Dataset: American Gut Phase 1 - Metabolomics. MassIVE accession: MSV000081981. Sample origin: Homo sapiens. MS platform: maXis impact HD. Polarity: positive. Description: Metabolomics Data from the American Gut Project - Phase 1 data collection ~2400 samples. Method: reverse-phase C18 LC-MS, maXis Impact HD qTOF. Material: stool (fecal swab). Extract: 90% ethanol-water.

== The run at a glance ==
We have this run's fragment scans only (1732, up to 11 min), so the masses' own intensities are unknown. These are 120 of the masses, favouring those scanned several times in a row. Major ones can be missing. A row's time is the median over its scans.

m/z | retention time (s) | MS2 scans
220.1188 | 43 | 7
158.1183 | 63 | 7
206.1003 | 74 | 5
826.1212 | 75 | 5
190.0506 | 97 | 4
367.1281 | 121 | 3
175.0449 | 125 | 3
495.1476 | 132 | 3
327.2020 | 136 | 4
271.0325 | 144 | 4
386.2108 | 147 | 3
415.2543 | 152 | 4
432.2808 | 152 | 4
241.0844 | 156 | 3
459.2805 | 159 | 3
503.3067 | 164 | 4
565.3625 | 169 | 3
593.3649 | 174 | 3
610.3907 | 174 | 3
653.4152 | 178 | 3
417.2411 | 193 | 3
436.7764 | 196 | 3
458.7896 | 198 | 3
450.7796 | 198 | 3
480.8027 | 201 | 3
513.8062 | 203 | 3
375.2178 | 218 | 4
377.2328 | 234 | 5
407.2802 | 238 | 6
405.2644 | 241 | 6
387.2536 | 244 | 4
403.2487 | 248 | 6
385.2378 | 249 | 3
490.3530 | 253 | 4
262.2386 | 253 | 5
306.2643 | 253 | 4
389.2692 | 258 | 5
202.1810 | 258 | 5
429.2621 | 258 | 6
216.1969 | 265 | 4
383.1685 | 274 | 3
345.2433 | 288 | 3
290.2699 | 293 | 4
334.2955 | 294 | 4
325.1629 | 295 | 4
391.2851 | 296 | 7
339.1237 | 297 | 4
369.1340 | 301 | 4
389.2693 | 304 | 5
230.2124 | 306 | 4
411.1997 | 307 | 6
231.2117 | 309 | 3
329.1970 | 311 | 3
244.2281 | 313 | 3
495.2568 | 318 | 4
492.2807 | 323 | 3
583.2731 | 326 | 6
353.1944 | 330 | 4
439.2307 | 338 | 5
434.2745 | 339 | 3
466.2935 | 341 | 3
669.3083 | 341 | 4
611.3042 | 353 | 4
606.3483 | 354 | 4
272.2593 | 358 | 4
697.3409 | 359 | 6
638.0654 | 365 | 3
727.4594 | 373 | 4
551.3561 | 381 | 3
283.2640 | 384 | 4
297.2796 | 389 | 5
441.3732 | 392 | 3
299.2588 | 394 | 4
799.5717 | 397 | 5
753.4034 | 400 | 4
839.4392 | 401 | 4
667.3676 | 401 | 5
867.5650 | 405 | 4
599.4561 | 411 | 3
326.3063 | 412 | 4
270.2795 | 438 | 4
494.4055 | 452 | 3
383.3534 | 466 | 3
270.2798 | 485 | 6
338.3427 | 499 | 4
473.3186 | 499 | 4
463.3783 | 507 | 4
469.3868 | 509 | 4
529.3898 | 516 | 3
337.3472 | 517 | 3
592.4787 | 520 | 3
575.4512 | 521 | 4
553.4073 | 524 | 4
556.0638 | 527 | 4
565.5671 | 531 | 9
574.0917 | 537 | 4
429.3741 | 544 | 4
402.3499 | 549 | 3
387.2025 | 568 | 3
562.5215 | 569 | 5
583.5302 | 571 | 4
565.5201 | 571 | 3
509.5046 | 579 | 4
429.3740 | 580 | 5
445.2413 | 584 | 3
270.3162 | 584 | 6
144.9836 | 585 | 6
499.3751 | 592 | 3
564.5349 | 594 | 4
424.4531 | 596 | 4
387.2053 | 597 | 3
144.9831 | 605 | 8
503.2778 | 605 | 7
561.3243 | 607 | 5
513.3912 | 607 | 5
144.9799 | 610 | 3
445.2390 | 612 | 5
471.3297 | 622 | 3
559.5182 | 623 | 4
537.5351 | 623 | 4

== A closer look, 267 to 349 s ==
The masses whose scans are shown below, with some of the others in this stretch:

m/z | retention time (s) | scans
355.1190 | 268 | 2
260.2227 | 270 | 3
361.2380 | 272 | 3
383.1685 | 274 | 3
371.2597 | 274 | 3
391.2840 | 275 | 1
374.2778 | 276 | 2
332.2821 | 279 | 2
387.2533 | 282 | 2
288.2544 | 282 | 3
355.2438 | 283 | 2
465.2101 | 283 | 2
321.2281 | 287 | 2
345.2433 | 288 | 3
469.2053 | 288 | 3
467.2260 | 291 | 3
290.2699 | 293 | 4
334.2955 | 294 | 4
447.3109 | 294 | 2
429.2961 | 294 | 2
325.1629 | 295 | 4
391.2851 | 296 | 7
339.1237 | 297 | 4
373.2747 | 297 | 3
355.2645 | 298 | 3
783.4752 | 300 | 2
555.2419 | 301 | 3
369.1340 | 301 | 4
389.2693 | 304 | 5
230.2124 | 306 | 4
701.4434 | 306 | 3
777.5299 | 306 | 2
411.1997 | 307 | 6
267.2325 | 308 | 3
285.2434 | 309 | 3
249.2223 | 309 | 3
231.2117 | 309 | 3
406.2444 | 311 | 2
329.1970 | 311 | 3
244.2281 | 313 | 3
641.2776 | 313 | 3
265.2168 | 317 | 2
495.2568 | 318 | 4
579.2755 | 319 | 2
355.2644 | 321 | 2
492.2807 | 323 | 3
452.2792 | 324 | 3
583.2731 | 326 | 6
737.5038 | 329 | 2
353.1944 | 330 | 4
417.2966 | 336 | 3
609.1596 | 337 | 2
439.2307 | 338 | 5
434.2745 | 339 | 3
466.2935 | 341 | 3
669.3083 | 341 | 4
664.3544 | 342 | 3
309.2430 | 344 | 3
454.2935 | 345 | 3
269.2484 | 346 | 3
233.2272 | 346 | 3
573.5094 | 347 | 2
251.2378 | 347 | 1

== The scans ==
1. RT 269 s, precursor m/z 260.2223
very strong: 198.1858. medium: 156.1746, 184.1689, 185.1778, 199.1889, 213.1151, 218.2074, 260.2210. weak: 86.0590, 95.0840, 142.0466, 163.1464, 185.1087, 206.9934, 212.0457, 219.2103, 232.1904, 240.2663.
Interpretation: C14H30NO3+; most likely C14H29NO3 as [M+H]+. No structure assigned. A better scan would help confirm this. Estimated probability 0.77.
Chance of each structure for C14H29NO3 [M+H]+: N-[2-(2-hydroxyethoxy)ethyl]decanamide, CCCCCCCCCC(=O)NCCOCCO: 14%; N-[2-(2-hydroxyethoxy)ethyl]-N-octylacetamide, CCCCCCCCN(CCOCCO)C(C)=O: 5%; N-[3-(2-hydroxyethoxy)propyl]nonanamide, CCCCCCCCC(=O)NCCCOCCO: 4%; none of these: 77%
Fragment ions: 156.1746 C10H22N+ (loss of C4H8O3); 198.1858 C12H24NO+ (loss of C2H6O2); 232.1904 C12H26NO3+ (loss of C2H4); 260.2210 C14H30NO3+ precursor

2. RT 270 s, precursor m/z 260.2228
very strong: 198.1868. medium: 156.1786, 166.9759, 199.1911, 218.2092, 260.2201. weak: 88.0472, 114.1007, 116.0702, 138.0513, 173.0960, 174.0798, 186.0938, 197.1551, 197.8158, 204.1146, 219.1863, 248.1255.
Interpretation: C14H30NO3+; most likely C14H29NO3 as [M+H]+. No structure assigned. A better scan would help confirm this. Estimated probability 0.77.
Chance of each structure for C14H29NO3 [M+H]+: N-[2-(2-hydroxyethoxy)ethyl]decanamide, CCCCCCCCCC(=O)NCCOCCO: 14%; N-[2-(2-hydroxyethoxy)ethyl]-N-octylacetamide, CCCCCCCCN(CCOCCO)C(C)=O: 5%; N-[3-(2-hydroxyethoxy)propyl]nonanamide, CCCCCCCCC(=O)NCCCOCCO: 4%; none of these: 77%
Fragment ions: 198.1868 C12H24NO+ (loss of C2H6O2); 260.2201 C14H30NO3+ precursor

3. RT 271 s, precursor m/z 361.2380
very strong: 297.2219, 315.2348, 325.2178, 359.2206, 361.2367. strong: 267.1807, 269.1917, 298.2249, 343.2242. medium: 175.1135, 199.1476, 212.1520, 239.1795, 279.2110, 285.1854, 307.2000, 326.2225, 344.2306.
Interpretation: Ion formula C22H33O4+; adduct and structure open. A better scan would help confirm this. Estimated probability 0.97.
Fragment ions: 239.1795 C18H23+ (loss of C4H10O4); 269.1917 C19H25O+ (loss of C3H8O3); 279.2110 C21H27+; 285.1854 C19H25O2+ (loss of C3H8O2); 297.2219 C21H29O+ (loss of CH2O2 + H2O); 315.2348 C21H31O2+ (loss of CH2O2); 325.2178 C22H29O2+ (loss of 2 H2O); 361.2367 C22H33O4+ precursor

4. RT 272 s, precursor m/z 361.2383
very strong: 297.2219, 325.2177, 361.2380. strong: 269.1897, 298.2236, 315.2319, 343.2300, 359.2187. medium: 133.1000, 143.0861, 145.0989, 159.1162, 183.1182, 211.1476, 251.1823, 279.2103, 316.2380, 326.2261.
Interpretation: Ion formula C22H33O4+; adduct and structure open. A better scan would help confirm this. Estimated probability 0.97.
Fragment ions: 143.0861 C11H11+; 183.1182 C14H15+ (loss of C8H18O4); 269.1897 C19H25O+ (loss of C3H8O3); 279.2103 C21H27+; 297.2219 C21H29O+ (loss of CH2O2 + H2O); 315.2319 C21H31O2+ (loss of CH2O2); 325.2177 C22H29O2+ (loss of 2 H2O); 326.2261 C22H30O2+•; 343.2300 C22H31O3+ (loss of H2O); 361.2380 C22H33O4+ precursor

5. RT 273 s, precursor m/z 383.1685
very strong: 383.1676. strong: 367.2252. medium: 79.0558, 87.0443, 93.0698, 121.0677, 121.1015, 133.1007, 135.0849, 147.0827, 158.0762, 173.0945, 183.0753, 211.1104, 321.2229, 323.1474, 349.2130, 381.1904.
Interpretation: Ion formula probably C17H28NaO8+. A better scan would help confirm this.

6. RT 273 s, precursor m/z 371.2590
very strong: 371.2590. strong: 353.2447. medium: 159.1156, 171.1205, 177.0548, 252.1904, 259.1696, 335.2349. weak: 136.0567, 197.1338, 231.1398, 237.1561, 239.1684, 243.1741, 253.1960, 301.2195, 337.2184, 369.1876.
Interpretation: Ion formula probably C24H35O3+. May be an in-source fragment.

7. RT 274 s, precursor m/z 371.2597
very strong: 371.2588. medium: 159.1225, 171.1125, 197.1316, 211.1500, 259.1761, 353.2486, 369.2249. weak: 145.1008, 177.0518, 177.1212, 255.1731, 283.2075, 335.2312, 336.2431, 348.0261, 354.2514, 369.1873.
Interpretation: Ion formula probably C24H35O3+. May be an in-source fragment.

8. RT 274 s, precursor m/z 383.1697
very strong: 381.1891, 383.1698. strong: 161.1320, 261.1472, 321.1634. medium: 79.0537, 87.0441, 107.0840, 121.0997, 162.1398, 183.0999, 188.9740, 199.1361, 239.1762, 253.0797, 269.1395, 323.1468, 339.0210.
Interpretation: Ion formula probably C17H28NaO8+. A better scan would help confirm this.

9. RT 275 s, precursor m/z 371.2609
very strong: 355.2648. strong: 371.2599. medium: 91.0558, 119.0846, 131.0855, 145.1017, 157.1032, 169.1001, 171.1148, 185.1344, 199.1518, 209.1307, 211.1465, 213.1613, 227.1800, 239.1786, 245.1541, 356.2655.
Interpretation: Ion formula C24H35O3+; adduct and structure open. A better scan would help confirm this.

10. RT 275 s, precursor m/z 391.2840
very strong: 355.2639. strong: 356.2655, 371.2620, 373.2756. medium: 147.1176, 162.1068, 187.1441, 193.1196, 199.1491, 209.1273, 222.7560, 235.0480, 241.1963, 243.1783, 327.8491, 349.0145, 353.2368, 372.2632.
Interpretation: C24H39O4+; most likely C24H38O4 as [M+H]+. No structure assigned. Estimated probability 0.82. Class: Steroids and steroid derivatives.
Fragment ions: 147.1176 C11H15+; 199.1491 C15H19+ (loss of C9H20O4); 241.1963 C18H25+ (loss of C6H14O4); 355.2639 C24H35O2+ (loss of 2 H2O); 373.2756 C24H37O3+ (loss of H2O)

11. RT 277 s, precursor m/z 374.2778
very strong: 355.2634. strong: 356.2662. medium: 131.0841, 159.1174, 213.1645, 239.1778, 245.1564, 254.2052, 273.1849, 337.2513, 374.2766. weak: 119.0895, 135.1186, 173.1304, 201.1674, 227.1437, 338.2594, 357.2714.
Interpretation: Ion formula probably C24H37O3+. The selected precursor is its M+1 isotope peak. Estimated probability 0.90.

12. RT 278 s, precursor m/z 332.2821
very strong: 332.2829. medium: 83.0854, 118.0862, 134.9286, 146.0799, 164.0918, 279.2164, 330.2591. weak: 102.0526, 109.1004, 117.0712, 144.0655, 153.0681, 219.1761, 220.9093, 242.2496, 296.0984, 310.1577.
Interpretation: Low-mass fragments fit 118.0862 C5H12NO2+, 117.0712 C9H9+, 83.0854 C6H11+.

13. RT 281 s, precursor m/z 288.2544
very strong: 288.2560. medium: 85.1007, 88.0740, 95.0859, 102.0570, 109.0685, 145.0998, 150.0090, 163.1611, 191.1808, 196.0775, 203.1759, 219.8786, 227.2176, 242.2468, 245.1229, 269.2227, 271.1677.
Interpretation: Ion formula probably C16H34NO3+.

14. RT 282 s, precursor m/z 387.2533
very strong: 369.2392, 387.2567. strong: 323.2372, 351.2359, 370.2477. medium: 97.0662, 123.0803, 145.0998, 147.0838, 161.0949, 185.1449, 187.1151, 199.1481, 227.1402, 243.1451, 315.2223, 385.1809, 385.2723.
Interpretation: Ion formula probably C24H35O4+.

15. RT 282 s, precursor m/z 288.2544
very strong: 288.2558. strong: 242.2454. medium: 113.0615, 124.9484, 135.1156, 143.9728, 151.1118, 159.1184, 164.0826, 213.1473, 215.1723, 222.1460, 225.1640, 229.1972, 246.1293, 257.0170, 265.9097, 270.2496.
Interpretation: Ion formula C16H34NO3+; adduct and structure open. A better scan would help confirm this.

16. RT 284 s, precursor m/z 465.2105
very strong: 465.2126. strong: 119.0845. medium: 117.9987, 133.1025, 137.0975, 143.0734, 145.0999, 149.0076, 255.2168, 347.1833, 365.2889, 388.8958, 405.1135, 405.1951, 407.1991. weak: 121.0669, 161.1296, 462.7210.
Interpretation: Ion formula probably C22H34NaO9+.

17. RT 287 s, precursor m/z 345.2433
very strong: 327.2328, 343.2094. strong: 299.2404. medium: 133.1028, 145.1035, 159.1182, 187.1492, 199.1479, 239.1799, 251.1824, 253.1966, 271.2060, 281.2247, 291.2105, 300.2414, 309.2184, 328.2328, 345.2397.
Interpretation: Ion formula C22H33O3+; adduct and structure open.

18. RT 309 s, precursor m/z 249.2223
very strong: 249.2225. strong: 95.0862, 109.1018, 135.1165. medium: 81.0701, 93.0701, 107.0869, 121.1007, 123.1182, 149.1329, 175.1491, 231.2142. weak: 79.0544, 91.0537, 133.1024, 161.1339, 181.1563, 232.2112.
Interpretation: Ion formula C17H29O+; adduct and structure open. Estimated probability 1.00.
Fragment ions: 79.0544 C6H7+ (loss of C11H22O); 81.0701 C6H9+ (loss of C11H20O); 91.0537 C7H7+ (loss of C10H22O); 93.0701 C7H9+ (loss of C10H20O); 95.0862 C7H11+ (loss of C10H18O); 107.0869 C8H11+ (loss of C9H18O); 109.1018 C8H13+ (loss of C9H16O); 121.1007 C9H13+ (loss of C8H16O); 123.1182 C9H15+ (loss of C8H14O); 133.1024 C10H13+ (loss of C7H16O); 135.1165 C10H15+ (loss of C7H14O); 149.1329 C11H17+ (loss of C6H12O); 161.1339 C12H17+ (loss of C5H12O); 175.1491 C13H19+ (loss of C4H10O); 249.2225 C17H29O+ precursor

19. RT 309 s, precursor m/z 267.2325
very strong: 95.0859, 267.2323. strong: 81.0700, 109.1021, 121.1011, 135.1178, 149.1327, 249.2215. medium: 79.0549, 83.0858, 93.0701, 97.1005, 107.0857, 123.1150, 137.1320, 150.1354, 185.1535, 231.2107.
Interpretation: Ion formula C17H31O2+; adduct and structure open. Estimated probability 0.99.
Fragment ions: 79.0549 C6H7+ (loss of C11H24O2); 81.0700 C6H9+ (loss of C11H22O2); 83.0858 C6H11+ (loss of C11H20O2); 93.0701 C7H9+ (loss of C10H22O2); 95.0859 C7H11+ (loss of C10H20O2); 107.0857 C8H11+ (loss of C9H20O2); 109.1021 C8H13+ (loss of C9H18O2); 121.1011 C9H13+ (loss of C8H18O2); 135.1178 C10H15+ (loss of C7H16O2); 149.1327 C11H17+ (loss of C6H14O2); 185.1535 C11H21O2+ (loss of C6H10); 231.2107 C17H27+ (loss of 2 H2O); 249.2215 C17H29O+ (loss of H2O); 267.2323 C17H31O2+ precursor

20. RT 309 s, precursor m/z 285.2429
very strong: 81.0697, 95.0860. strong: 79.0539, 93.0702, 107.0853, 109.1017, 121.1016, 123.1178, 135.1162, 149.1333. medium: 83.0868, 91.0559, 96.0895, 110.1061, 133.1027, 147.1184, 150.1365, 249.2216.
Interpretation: Ion formula C17H33O3+; adduct and structure open. Estimated probability 0.99.
Fragment ions: 79.0539 C6H7+; 81.0697 C6H9+; 83.0868 C6H11+; 93.0702 C7H9+; 95.0860 C7H11+ (loss of C10H22O3); 107.0853 C8H11+; 109.1017 C8H13+ (loss of C9H20O3); 121.1016 C9H13+; 123.1178 C9H15+ (loss of C8H18O3); 147.1184 C11H15+; 149.1333 C11H17+; 249.2216 C17H29O+ (loss of 2 H2O)

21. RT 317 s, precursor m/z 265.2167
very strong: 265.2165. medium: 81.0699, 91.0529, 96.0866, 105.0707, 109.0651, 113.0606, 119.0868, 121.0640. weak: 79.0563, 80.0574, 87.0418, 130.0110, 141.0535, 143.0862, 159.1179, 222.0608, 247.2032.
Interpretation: Ion formula C17H29O2+; adduct and structure open.

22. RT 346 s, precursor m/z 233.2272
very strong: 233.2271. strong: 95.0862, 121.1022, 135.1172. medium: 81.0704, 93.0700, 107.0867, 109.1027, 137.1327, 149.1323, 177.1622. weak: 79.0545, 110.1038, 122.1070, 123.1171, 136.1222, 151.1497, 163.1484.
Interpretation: Ion formula C17H29+; adduct and structure open. Estimated probability 1.00.
Chance of each structure for C17H30O [M+H-H2O]+: heptadeca-7,9,12-trien-6-ol, CCCCC=CCC=CC=CC(O)CCCCC: 8%; C=CCCCCCC(O)C=CC=CCCCCC (in silico): 4%; none of these: 88%
Fragment ions: 79.0545 C6H7+ (loss of C11H22); 81.0704 C6H9+ (loss of C11H20); 93.0700 C7H9+ (loss of C10H20); 95.0862 C7H11+ (loss of C10H18); 107.0867 C8H11+ (loss of C9H18); 121.1022 C9H13+ (loss of C8H16); 123.1171 C9H15+ (loss of C8H14); 135.1172 C10H15+ (loss of C7H14); 137.1327 C10H17+ (loss of C7H12); 149.1323 C11H17+ (loss of C6H12); 151.1497 C11H19+ (loss of C6H10); 163.1484 C12H19+ (loss of C5H10); 233.2271 C17H29+ precursor

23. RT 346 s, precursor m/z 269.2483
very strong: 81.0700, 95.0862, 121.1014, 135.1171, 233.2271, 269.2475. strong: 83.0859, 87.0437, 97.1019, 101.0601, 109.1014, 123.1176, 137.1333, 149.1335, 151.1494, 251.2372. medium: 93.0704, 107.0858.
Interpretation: Level 3: related to the [M+H]+ ion of Lactobacillic acid, CCCCCCC1CC1CCCCCCCCCC(=O)O, with -C2H4 (-28.0313 Da). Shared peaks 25, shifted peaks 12. So [M+H]+ of C17H32O2. The formula is firmer than the structure.
Fragment ions: 81.0700 C6H9+ (loss of C11H24O2); 83.0859 C6H11+ (loss of C11H22O2); 87.0437 C4H7O2+ (loss of C13H26); 93.0704 C7H9+; 95.0862 C7H11+ (loss of C10H22O2); 97.1019 C7H13+ (loss of C10H20O2); 101.0601 C5H9O2+ (loss of C12H24); 107.0858 C8H11+; 109.1014 C8H13+ (loss of C9H20O2); 121.1014 C9H13+; 123.1176 C9H15+ (loss of C8H18O2); 135.1171 C10H15+; 137.1333 C10H17+ (loss of C7H16O2); 151.1494 C11H19+ (loss of C6H14O2); 233.2271 C17H29+ (loss of 2 H2O); 251.2372 C17H31O+ (loss of H2O); 269.2475 C17H33O2+ precursor

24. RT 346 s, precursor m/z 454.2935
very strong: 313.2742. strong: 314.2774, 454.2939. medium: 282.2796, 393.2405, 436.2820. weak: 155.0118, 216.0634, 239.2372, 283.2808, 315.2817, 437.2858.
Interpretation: LPE 16:0, C21H44NO7P, [M+H]+; lysophosphatidylethanolamine by its class-specific fragments.
Fragment ions: 282.2796 C18H36NO+ (loss of C3H9O6P); 313.2742 C19H37O3+ (loss of C2H8NO4P); 393.2405 C19H38O6P+ (loss of C2H7NO); 436.2820 C21H43NO6P+ (loss of H2O); 454.2939 C21H45NO7P+ precursor

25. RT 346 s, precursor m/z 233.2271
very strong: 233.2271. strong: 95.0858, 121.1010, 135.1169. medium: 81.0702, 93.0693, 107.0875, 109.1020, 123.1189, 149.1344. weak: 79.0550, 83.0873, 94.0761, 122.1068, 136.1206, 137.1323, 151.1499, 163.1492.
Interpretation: Appears at about the same time as scan 23, and together they fit one molecule, C17H32O2, as [M+H]+ there and [M+H-2H2O]+ here. That would make the ion C17H29+.
Chance of each structure for C17H30O [M+H-H2O]+: heptadeca-7,9,12-trien-6-ol, CCCCC=CCC=CC=CC(O)CCCCC: 8%; C=CCCCCCC(O)C=CC=CCCCCC (in silico): 4%; none of these: 88%
Fragment ions: 79.0550 C6H7+ (loss of C11H22); 81.0702 C6H9+ (loss of C11H20); 95.0858 C7H11+ (loss of C10H18); 109.1020 C8H13+ (loss of C9H16); 121.1010 C9H13+ (loss of C8H16); 135.1169 C10H15+ (loss of C7H14); 137.1323 C10H17+ (loss of C7H12); 163.1492 C12H19+ (loss of C5H10); 233.2271 C17H29+ precursor

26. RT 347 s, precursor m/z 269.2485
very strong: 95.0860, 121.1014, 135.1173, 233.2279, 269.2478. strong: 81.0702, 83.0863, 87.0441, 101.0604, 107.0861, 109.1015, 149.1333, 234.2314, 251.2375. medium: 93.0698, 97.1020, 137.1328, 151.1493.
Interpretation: Level 3: related to the [M+H]+ ion of Lactobacillic acid, CCCCCCC1CC1CCCCCCCCCC(=O)O, with -C2H4 (-28.0313 Da). (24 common, 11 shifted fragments) Formula C17H32O2, [M+H]+. Treat the relationship as a lead only.
Fragment ions: 81.0702 C6H9+ (loss of C11H24O2); 83.0863 C6H11+ (loss of C11H22O2); 87.0441 C4H7O2+ (loss of C13H26); 93.0698 C7H9+; 95.0860 C7H11+ (loss of C10H22O2); 97.1020 C7H13+ (loss of C10H20O2); 101.0604 C5H9O2+ (loss of C12H24); 107.0861 C8H11+; 109.1015 C8H13+ (loss of C9H20O2); 121.1014 C9H13+; 135.1173 C10H15+; 137.1328 C10H17+ (loss of C7H16O2); 151.1493 C11H19+ (loss of C6H14O2); 233.2279 C17H29+ (loss of 2 H2O); 251.2375 C17H31O+ (loss of H2O); 269.2478 C17H33O2+ precursor

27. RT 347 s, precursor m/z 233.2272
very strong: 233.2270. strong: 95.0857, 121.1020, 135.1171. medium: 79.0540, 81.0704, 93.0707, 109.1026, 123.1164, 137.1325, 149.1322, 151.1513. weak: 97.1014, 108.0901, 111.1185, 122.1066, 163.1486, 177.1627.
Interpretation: Comes out with scan 23, and the two masses fit one molecule, C17H32O2, as [M+H]+ there and [M+H-2H2O]+ here. That would make the ion C17H29+.
Chance of each structure for C17H30O [M+H-H2O]+: heptadeca-7,9,12-trien-6-ol, CCCCC=CCC=CC=CC(O)CCCCC: 7%; C=CCCCCCC(O)C=CC=CCCCCC (in silico): 4%; none of these: 89%
Fragment ions: 79.0540 C6H7+ (loss of C11H22); 81.0704 C6H9+ (loss of C11H20); 93.0707 C7H9+ (loss of C10H20); 95.0857 C7H11+ (loss of C10H18); 97.1014 C7H13+ (loss of C10H16); 109.1026 C8H13+ (loss of C9H16); 121.1020 C9H13+ (loss of C8H16); 123.1164 C9H15+ (loss of C8H14); 135.1171 C10H15+ (loss of C7H14); 137.1325 C10H17+ (loss of C7H12); 149.1322 C11H17+ (loss of C6H12); 163.1486 C12H19+ (loss of C5H10); 233.2270 C17H29+ precursor

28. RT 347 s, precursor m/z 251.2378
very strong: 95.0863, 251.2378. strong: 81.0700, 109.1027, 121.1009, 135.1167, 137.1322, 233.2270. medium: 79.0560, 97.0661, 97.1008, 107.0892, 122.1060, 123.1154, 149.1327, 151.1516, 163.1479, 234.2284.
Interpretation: Elutes with scan 23, and the two masses fit one molecule, C17H32O2, as [M+H]+ there and [M+H-H2O]+ here. So this ion is probably C17H31O+.
Fragment ions: 81.0700 C6H9+ (loss of C11H22O); 95.0863 C7H11+ (loss of C10H20O); 97.0661 C6H9O+ (loss of C11H22); 97.1008 C7H13+ (loss of C10H18O); 121.1009 C9H13+ (loss of C8H18O); 135.1167 C10H15+ (loss of C7H16O); 137.1322 C10H17+ (loss of C7H14O); 149.1327 C11H17+ (loss of C6H14O); 163.1479 C12H19+ (loss of C5H12O); 233.2270 C17H29+ (loss of H2O); 251.2378 C17H31O+ precursor

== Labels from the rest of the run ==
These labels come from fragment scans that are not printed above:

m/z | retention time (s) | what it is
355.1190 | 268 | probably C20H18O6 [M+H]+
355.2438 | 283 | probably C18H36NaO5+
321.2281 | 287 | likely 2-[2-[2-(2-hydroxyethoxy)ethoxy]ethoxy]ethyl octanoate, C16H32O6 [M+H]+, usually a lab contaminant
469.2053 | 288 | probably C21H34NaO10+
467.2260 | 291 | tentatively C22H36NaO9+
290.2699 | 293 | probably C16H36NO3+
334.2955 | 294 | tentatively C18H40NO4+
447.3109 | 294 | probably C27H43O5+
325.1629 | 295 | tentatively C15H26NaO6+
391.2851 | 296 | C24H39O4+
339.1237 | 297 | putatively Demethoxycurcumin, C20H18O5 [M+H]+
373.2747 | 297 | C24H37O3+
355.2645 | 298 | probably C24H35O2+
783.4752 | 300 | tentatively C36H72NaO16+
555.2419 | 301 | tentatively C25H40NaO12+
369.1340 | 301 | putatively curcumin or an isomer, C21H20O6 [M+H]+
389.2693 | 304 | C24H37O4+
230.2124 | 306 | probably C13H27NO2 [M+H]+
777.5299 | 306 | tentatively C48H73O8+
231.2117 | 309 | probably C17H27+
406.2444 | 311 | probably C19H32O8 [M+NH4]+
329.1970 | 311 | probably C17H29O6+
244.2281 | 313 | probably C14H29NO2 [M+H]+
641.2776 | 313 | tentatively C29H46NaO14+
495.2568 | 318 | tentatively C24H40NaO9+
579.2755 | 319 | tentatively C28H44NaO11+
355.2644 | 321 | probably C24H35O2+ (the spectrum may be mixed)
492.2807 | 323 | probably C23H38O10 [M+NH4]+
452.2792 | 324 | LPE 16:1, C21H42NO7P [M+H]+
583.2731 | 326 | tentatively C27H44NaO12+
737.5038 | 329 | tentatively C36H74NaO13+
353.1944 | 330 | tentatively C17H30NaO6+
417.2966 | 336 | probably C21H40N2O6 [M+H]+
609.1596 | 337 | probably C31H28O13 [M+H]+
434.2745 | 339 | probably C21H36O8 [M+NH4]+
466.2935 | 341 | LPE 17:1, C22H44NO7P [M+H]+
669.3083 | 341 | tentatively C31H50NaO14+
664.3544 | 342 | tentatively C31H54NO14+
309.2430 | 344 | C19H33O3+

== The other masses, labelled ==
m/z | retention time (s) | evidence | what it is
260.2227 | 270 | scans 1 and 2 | probably C14H29NO3 [M+H]+
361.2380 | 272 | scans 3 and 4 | probably C22H33O4+
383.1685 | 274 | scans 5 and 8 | tentatively C17H28NaO8+
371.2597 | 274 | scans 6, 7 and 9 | tentatively C24H35O3+
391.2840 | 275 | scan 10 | probably C24H38O4 [M+H]+
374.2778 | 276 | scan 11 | perhaps an isotope peak of C24H37O3+
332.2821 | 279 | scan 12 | no label
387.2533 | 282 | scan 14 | tentatively C24H35O4+
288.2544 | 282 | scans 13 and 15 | tentatively C16H34NO3+
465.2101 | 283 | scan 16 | tentatively C22H34NaO9+
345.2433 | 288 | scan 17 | probably C22H33O3+
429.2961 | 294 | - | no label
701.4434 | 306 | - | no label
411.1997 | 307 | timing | probably [M+Na]+ of the molecule that gives 406.2444 (C19H32O8)
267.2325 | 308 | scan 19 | C17H31O2+
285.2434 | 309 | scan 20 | C17H33O3+
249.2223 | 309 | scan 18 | C17H29O+
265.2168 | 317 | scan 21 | probably C17H29O2+
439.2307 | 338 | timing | probably [M+Na]+ of the molecule that gives 434.2745 (C21H36O8)
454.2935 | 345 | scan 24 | LPE 16:0, C21H44NO7P [M+H]+
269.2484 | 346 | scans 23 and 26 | probably C17H32O2 [M+H]+
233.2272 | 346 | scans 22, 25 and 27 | C17H29+
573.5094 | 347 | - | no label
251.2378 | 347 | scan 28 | C17H31O+

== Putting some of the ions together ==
- At 311 s, 2 masses probably come from one molecule, C19H32O8: 406.2444 [M+NH4]+ and 411.1997 [M+Na]+.
- At 339 s, 2 masses probably come from one molecule, C21H36O8: 434.2745 [M+NH4]+ and 439.2307 [M+Na]+.